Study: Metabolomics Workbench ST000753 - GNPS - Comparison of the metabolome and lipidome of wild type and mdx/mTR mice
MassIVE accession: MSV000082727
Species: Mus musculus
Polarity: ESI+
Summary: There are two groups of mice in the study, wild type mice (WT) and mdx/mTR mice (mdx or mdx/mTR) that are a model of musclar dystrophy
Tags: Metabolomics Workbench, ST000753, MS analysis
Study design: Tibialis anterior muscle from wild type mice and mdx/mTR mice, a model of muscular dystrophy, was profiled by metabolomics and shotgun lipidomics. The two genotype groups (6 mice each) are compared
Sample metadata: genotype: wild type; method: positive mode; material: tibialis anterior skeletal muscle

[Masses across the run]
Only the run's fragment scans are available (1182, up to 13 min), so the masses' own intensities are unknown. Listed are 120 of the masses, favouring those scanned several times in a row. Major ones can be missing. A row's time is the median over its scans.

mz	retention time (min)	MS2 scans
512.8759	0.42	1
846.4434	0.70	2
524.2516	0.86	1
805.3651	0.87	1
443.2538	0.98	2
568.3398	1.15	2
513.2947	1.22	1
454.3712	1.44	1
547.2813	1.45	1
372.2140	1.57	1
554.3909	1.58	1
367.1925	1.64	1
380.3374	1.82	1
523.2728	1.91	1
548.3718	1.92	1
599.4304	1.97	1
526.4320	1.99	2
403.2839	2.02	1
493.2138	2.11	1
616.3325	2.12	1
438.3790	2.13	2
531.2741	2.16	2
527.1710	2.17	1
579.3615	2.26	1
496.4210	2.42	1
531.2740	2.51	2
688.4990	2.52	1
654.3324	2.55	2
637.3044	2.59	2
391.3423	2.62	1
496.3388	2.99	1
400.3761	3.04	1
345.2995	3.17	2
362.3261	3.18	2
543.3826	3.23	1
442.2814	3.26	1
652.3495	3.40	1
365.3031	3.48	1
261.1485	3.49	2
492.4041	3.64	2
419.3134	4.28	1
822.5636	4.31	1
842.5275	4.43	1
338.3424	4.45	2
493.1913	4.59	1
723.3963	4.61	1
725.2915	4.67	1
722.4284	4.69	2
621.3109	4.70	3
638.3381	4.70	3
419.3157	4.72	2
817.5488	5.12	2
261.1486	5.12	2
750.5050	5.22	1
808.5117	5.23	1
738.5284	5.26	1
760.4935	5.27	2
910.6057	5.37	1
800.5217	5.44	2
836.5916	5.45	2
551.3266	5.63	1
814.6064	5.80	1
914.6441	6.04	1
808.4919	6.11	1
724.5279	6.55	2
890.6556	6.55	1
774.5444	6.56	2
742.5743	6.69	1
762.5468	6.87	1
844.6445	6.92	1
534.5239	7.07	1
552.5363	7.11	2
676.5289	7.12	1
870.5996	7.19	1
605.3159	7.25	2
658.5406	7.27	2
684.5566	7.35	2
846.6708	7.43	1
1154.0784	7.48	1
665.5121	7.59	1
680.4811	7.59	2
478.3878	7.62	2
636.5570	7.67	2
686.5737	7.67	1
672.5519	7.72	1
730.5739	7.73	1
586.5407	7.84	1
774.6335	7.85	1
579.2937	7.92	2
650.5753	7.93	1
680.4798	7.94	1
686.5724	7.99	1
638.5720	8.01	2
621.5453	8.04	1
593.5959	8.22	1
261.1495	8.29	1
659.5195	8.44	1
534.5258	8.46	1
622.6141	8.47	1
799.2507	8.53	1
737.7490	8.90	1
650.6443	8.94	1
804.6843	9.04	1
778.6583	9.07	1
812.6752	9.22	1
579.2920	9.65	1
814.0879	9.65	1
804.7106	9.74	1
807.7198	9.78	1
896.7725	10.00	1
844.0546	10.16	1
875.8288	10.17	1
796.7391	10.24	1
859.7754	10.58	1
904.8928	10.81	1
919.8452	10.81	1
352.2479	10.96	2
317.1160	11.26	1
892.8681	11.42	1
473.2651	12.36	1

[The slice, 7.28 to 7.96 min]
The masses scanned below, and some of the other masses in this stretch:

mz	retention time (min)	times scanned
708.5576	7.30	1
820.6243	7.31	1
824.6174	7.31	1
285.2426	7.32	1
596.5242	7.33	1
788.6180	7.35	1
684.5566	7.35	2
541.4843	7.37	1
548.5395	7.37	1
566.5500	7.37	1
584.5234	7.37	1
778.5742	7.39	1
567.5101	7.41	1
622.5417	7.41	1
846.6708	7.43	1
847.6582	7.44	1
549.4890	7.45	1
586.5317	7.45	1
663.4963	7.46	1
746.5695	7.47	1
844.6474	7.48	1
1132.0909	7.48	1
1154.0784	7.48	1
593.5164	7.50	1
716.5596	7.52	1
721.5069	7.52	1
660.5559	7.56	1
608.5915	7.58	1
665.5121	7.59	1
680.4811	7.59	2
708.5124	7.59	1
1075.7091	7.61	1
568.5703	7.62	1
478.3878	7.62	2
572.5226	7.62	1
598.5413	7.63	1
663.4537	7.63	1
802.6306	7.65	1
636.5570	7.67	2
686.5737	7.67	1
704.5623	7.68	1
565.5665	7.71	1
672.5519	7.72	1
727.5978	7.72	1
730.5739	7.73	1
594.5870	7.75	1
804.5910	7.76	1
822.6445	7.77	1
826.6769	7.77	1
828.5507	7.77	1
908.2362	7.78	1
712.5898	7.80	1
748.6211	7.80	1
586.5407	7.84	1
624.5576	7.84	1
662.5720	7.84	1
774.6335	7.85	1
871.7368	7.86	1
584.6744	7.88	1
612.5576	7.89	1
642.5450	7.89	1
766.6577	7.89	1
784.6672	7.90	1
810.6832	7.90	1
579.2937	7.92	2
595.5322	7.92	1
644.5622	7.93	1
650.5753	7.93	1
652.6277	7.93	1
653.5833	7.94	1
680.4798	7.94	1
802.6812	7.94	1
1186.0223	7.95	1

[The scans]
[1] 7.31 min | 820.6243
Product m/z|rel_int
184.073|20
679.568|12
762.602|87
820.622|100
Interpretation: Tentative composition C48H87NO7P+. This scan alone may not settle the call.

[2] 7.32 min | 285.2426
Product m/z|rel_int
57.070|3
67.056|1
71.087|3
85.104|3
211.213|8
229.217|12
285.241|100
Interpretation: Fragments: 229.217 C14H29O2+, 57.070 C4H9+. Ion formula C17H33O3+; adduct and structure open. (p = 0.99)

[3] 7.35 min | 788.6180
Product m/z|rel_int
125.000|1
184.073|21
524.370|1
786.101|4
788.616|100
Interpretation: [M+H]+ of PC 36:1, C44H86NO8P (rule-based lipid annotation). Sum composition; the individual chains are not resolved.

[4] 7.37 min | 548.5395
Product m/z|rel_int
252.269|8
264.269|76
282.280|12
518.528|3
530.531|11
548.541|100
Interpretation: Fragment formulas: 530.531 C36H68NO+, 518.528 C35H68NO+, 282.280 C18H36NO+, 264.269 C18H34N+, 252.269 C17H34N+. Ion formula C36H70NO2+; adduct and structure open. (p = 1.00) Class: Sphingolipids.

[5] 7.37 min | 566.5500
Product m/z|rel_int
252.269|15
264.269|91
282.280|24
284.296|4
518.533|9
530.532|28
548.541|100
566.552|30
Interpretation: Cer 18:1;O2/18:0, C36H71NO3, [M+H]+; ceramide by its class-specific fragments.

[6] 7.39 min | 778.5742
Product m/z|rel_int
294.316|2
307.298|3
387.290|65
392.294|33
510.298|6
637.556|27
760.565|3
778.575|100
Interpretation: Precursor loses C2H8NO4P to 637.556. Fragments: 760.565 C45H79NO6P+, 510.298 C27H45NO6P+, 387.290 C25H39O3+, 307.298 C21H39O+. Tentatively the lipid PE O-40:6 (C45H80NO7P, [M+H]+). (p = 0.55)

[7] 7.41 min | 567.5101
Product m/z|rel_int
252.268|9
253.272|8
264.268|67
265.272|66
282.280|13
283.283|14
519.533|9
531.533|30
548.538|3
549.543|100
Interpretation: Tentative composition C34H67N2O4+. Some main peaks are unassigned, so the spectrum may be mixed.

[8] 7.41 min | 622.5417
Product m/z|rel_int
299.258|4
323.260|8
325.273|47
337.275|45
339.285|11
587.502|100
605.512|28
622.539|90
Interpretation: [M+NH4]+ of DG 17:1_18:2, C38H68O5 (rule-based lipid annotation). Chain lengths come from the fragments; sn-positions and double-bond positions are open.

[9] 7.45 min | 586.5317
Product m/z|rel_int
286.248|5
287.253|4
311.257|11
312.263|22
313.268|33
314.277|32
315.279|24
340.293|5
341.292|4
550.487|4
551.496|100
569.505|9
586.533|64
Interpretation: Precursor loses H2O + NH3 to 551.496. Tentative composition C35H70NO5+. What was isolated is the M+2 isotope of that ion.

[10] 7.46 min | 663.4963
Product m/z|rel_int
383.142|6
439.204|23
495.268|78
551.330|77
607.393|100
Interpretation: Ion formula C41H68NaO5+; adduct and structure open. Another ion of the same compound would help confirm this.

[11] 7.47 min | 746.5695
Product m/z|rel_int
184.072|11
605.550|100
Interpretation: Ion formula C41H81NO8P+; adduct and structure open. (p = 1.00) Class: Glycerophospholipids.

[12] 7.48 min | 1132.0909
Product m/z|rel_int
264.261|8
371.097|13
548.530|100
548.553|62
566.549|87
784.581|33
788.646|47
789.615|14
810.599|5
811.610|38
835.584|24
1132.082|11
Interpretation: Tentative composition C72H143N2O6+. This scan alone may not settle the call. Some main peaks are unassigned, so the spectrum may be mixed.

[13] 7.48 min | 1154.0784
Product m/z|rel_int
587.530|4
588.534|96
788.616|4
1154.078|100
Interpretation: Tentative composition C72H142N2NaO6+. Another ion of the same compound would help confirm this.

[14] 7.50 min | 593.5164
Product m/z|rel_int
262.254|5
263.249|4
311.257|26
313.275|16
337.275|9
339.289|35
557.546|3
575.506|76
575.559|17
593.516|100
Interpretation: Likely formula C37H68O5 ([M+H]+, ion C37H69O5+). (p = 0.95) Class: Glycerolipids.

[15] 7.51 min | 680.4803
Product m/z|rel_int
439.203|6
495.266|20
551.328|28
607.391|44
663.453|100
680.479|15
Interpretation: Precursor loses NH3 to 663.453. Likely Tris(2,4-di-tert-butylphenyl)phosphate, CC(C)(C)c1ccc(OP(=O)(Oc2ccc(C(C)(C)C)cc2C(C)(C)C)Oc2ccc(C(C)(C)C)cc2C(C)(C)C)c(C(C)(C)C)c1 (C42H63O4P, [M+NH4]+). (p = 0.73). Class: Organic phosphoric acids and derivatives.
Possible structures for C42H63O4P [M+NH4]+ (probability): Tris(2,4-di-tert-butylphenyl)phosphate, CC(C)(C)c1ccc(OP(=O)(Oc2ccc(C(C)(C)C)cc2C(C)(C)C)Oc2ccc(C(C)(C)C)cc2C(C)(C)C)c(C(C)(C)C)c1: 73%; tris(3,5-ditert-butylphenyl) phosphate, CC(C)(C)c1cc(OP(=O)(Oc2cc(C(C)(C)C)cc(C(C)(C)C)c2)Oc2cc(C(C)(C)C)cc(C(C)(C)C)c2)cc(C(C)(C)C)c1: 4%; something else: 23%

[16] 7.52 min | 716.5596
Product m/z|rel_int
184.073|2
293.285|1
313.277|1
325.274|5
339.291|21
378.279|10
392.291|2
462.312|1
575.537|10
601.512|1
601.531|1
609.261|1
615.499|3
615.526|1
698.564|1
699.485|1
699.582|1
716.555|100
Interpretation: Peaks explained: 575.537 C38H71O3+, 392.291 C20H43NO4P+, 339.291 C21H39O3+, 325.274 C20H37O3+. Ion formula C40H79NO7P+; adduct and structure open. (p = 1.00) Class: Glycerophospholipids.

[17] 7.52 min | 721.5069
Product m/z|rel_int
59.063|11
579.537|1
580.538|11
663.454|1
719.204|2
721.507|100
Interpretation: Tentative composition C44H70N2O4P+. Another ion of the same compound would help confirm this.

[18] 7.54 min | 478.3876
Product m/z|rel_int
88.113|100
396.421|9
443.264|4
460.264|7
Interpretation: Fragments with one fitting formula: 88.113 C5H14N+. Candidate ion formulas, none certain: C29H52NO4+ 0.19.

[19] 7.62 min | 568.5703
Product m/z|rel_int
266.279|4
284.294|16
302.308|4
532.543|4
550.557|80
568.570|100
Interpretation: Lipid Cer 36:0;O2 (C36H73NO3, [M+H]+), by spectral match. Belongs to ceramide.

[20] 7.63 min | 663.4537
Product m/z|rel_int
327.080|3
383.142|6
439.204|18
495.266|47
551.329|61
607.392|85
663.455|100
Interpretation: Elutes with scan 15, and together they fit one molecule, C42H63O4P, as [M+NH4]+ there and [M+H]+ here. Tris(2,4-di-tert-butylphenyl)phosphate, C42H63O4P, [M+H]+, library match (level 2). SMILES CC(C)(C)c1ccc(OP(=O)(Oc2ccc(C(C)(C)C)cc2C(C)(C)C)Oc2ccc(C(C)(C)C)cc2C(C)(C)C)c(C(C)(C)C)c1

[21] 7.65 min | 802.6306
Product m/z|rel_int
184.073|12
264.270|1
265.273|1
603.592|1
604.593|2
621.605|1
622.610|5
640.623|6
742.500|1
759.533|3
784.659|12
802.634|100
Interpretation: phosphatidylcholine; PC 37:1; C45H88NO8P; [M+H]+.

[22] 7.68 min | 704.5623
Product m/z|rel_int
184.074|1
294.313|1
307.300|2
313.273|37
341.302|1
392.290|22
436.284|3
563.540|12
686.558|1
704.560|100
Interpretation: Ion formula C39H79NO7P+; adduct and structure open. (p = 1.00) Class: Glycerophospholipids.

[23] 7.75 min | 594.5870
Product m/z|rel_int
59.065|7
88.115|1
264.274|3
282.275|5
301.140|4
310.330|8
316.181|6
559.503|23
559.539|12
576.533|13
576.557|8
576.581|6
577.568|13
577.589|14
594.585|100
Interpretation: Likely inorganic or metal-containing ion. (p = 0.65)

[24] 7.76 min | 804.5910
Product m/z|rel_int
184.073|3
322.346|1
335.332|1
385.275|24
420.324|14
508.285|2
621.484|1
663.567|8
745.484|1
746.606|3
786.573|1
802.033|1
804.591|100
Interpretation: Peaks explained: 508.285 C27H43NO6P+, 385.275 C25H37O3+, 322.346 C22H44N+, 184.073 C5H15NO4P+. Ion formula C47H83NO7P+; adduct and structure open. (p = 0.95) Class: Glycerophospholipids.

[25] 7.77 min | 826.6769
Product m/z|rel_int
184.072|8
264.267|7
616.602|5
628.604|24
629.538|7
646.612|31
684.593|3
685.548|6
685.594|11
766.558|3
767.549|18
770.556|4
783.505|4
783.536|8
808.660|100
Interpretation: Precursor loses C6H12O6 to 646.612. Peaks explained: 646.612 C42H80NO3+, 628.604 C42H78NO2+. Ion formula C48H92NO9+; adduct and structure open.

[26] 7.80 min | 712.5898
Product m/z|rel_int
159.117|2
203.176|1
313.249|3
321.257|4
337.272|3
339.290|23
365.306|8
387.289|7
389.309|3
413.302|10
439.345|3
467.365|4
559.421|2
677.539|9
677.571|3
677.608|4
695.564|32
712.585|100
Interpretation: Likely formula C45H74O5 ([M+NH4]+, ion C45H78NO5+). (p = 0.93) Class: Glycerolipids.

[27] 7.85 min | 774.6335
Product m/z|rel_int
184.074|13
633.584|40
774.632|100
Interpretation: Probably PC O-36:1, C44H88NO7P, as [M+H]+. This scan alone may not settle the call. (p = 0.74)

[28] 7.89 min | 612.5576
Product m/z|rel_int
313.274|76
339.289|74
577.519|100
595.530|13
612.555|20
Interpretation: The fragments point to diacylglycerol: DG 16:0_18:1, C37H70O5, [M+NH4]+.

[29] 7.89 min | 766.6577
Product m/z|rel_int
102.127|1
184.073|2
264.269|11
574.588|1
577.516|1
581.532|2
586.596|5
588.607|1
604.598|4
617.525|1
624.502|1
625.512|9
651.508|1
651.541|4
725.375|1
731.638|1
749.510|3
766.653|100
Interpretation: Precursor loses C6H12O6 to 586.596. Fragment formulas: 588.607 C40H78NO+, 577.516 C37H69O4+, 264.269 C18H34N+. Likely formula C46H89NO8 ([M+H-H2O]+, ion C46H88NO7+).

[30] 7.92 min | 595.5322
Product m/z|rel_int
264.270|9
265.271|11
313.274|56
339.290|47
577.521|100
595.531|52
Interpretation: Elutes with scan 28, and the two masses fit one molecule, C37H70O5, as [M+NH4]+ there and [M+H]+ here. That would make the ion C37H71O5+.

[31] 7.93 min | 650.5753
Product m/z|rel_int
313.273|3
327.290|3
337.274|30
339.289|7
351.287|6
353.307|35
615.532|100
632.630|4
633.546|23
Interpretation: Fragments: 633.546 C40H73O5+, 615.532 C40H71O4+, 339.289 C21H39O3+, 337.274 C21H37O3+. Ion formula C40H76NO5+; adduct and structure open. (p = 1.00) Class: Glycerolipids.

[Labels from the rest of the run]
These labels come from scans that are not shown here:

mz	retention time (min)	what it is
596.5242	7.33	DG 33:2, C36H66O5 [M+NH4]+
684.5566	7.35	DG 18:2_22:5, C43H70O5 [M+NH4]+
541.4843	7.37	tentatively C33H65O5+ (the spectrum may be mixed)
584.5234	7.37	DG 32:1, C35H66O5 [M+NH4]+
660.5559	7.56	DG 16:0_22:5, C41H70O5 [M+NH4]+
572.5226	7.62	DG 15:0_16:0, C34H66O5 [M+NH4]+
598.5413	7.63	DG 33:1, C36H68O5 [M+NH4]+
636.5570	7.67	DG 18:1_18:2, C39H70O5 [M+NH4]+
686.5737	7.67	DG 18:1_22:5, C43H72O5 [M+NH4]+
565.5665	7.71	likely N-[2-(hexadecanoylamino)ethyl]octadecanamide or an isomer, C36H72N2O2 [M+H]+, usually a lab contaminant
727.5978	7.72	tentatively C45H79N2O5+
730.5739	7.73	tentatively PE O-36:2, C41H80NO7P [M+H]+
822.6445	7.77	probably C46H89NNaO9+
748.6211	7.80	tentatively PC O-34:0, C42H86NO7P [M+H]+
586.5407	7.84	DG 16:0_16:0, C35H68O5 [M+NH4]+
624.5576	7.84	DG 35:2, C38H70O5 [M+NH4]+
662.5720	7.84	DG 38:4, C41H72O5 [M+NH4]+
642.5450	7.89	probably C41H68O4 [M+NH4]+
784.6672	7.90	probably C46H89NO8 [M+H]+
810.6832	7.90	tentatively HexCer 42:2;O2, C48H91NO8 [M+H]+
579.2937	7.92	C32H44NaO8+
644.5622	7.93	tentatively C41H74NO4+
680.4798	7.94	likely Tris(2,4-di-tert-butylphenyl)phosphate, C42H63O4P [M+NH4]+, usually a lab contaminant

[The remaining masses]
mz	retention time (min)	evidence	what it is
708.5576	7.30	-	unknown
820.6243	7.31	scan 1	tentatively C48H87NO7P+
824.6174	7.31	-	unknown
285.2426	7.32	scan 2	C17H33O3+
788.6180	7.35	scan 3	PC 36:1, C44H86NO8P [M+H]+
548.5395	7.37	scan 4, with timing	probably [M+H-H2O]+ of the molecule that gives 566.5500 (Cer 18:1;O2/18:0)
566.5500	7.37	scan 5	Cer 18:1;O2/18:0, C36H71NO3 [M+H]+
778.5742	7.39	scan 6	tentatively PE O-40:6, C45H80NO7P [M+H]+
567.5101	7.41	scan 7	tentatively C34H67N2O4+ (the spectrum may be mixed)
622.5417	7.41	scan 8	DG 17:1_18:2, C38H68O5 [M+NH4]+
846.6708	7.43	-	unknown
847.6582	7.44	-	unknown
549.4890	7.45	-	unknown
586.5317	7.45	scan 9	perhaps an isotope peak of C35H70NO5+
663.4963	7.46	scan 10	probably C41H68NaO5+
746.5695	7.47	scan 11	C41H81NO8P+
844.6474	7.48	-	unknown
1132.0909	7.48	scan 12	tentatively C72H143N2O6+ (the spectrum may be mixed)
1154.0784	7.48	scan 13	tentatively C72H142N2NaO6+
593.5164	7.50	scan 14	probably C37H68O5 [M+H]+
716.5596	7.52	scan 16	C40H79NO7P+
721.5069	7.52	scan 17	tentatively C44H70N2O4P+
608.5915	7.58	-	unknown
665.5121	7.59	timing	probably [M+Na]+ of the molecule that gives 660.5559 (DG 16:0_22:5)
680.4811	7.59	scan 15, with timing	probably [M+NH4]+ of the molecule that gives 663.4537 (putatively Tris(2,4-di-tert-butylphenyl)phosphate), usually a lab contaminant
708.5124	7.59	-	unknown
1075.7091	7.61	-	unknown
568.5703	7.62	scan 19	putatively Cer 36:0;O2, C36H73NO3 [M+H]+
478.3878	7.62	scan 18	unknown
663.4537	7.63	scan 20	putatively Tris(2,4-di-tert-butylphenyl)phosphate, C42H63O4P [M+H]+, usually a lab contaminant
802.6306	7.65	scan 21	PC 37:1, C45H88NO8P [M+H]+
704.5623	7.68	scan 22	C39H79NO7P+
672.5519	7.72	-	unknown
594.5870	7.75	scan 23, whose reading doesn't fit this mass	unknown
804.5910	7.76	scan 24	C47H83NO7P+
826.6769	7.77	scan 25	probably C48H92NO9+
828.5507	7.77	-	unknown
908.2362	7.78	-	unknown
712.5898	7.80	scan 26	probably C45H74O5 [M+NH4]+
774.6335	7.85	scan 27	likely PC O-36:1, C44H88NO7P [M+H]+
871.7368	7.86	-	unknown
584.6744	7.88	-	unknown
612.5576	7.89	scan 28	DG 16:0_18:1, C37H70O5 [M+NH4]+
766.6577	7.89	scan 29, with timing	probably [M+H-H2O]+ of the molecule that gives 784.6672 (C46H89NO8)
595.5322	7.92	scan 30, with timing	probably [M+H]+ of the molecule that gives 612.5576 (DG 16:0_18:1)
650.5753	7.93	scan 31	C40H76NO5+
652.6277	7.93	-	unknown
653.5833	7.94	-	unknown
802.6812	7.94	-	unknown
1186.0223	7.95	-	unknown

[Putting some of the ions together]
- At 7.37 min, 2 masses probably come from one molecule, Cer 18:1;O2/18:0 (C36H71NO3): 566.5500 [M+H]+ and 548.5395 [M+H-H2O]+.
- At 7.56 min, 2 masses probably come from one molecule, DG 16:0_22:5 (C41H70O5): 660.5559 [M+NH4]+ and 665.5121 [M+Na]+.
- At 7.63 min, 2 masses probably come from one molecule, putatively Tris(2,4-di-tert-butylphenyl)phosphate (C42H63O4P), usually a lab contaminant: 663.4537 [M+H]+ and 680.4811 [M+NH4]+.
- At 7.89 min, 2 masses probably come from one molecule, DG 16:0_18:1 (C37H70O5): 612.5576 [M+NH4]+ and 595.5322 [M+H]+.
- At 7.90 min, 2 masses probably come from one molecule, C46H89NO8: 784.6672 [M+H]+ and 766.6577 [M+H-H2O]+.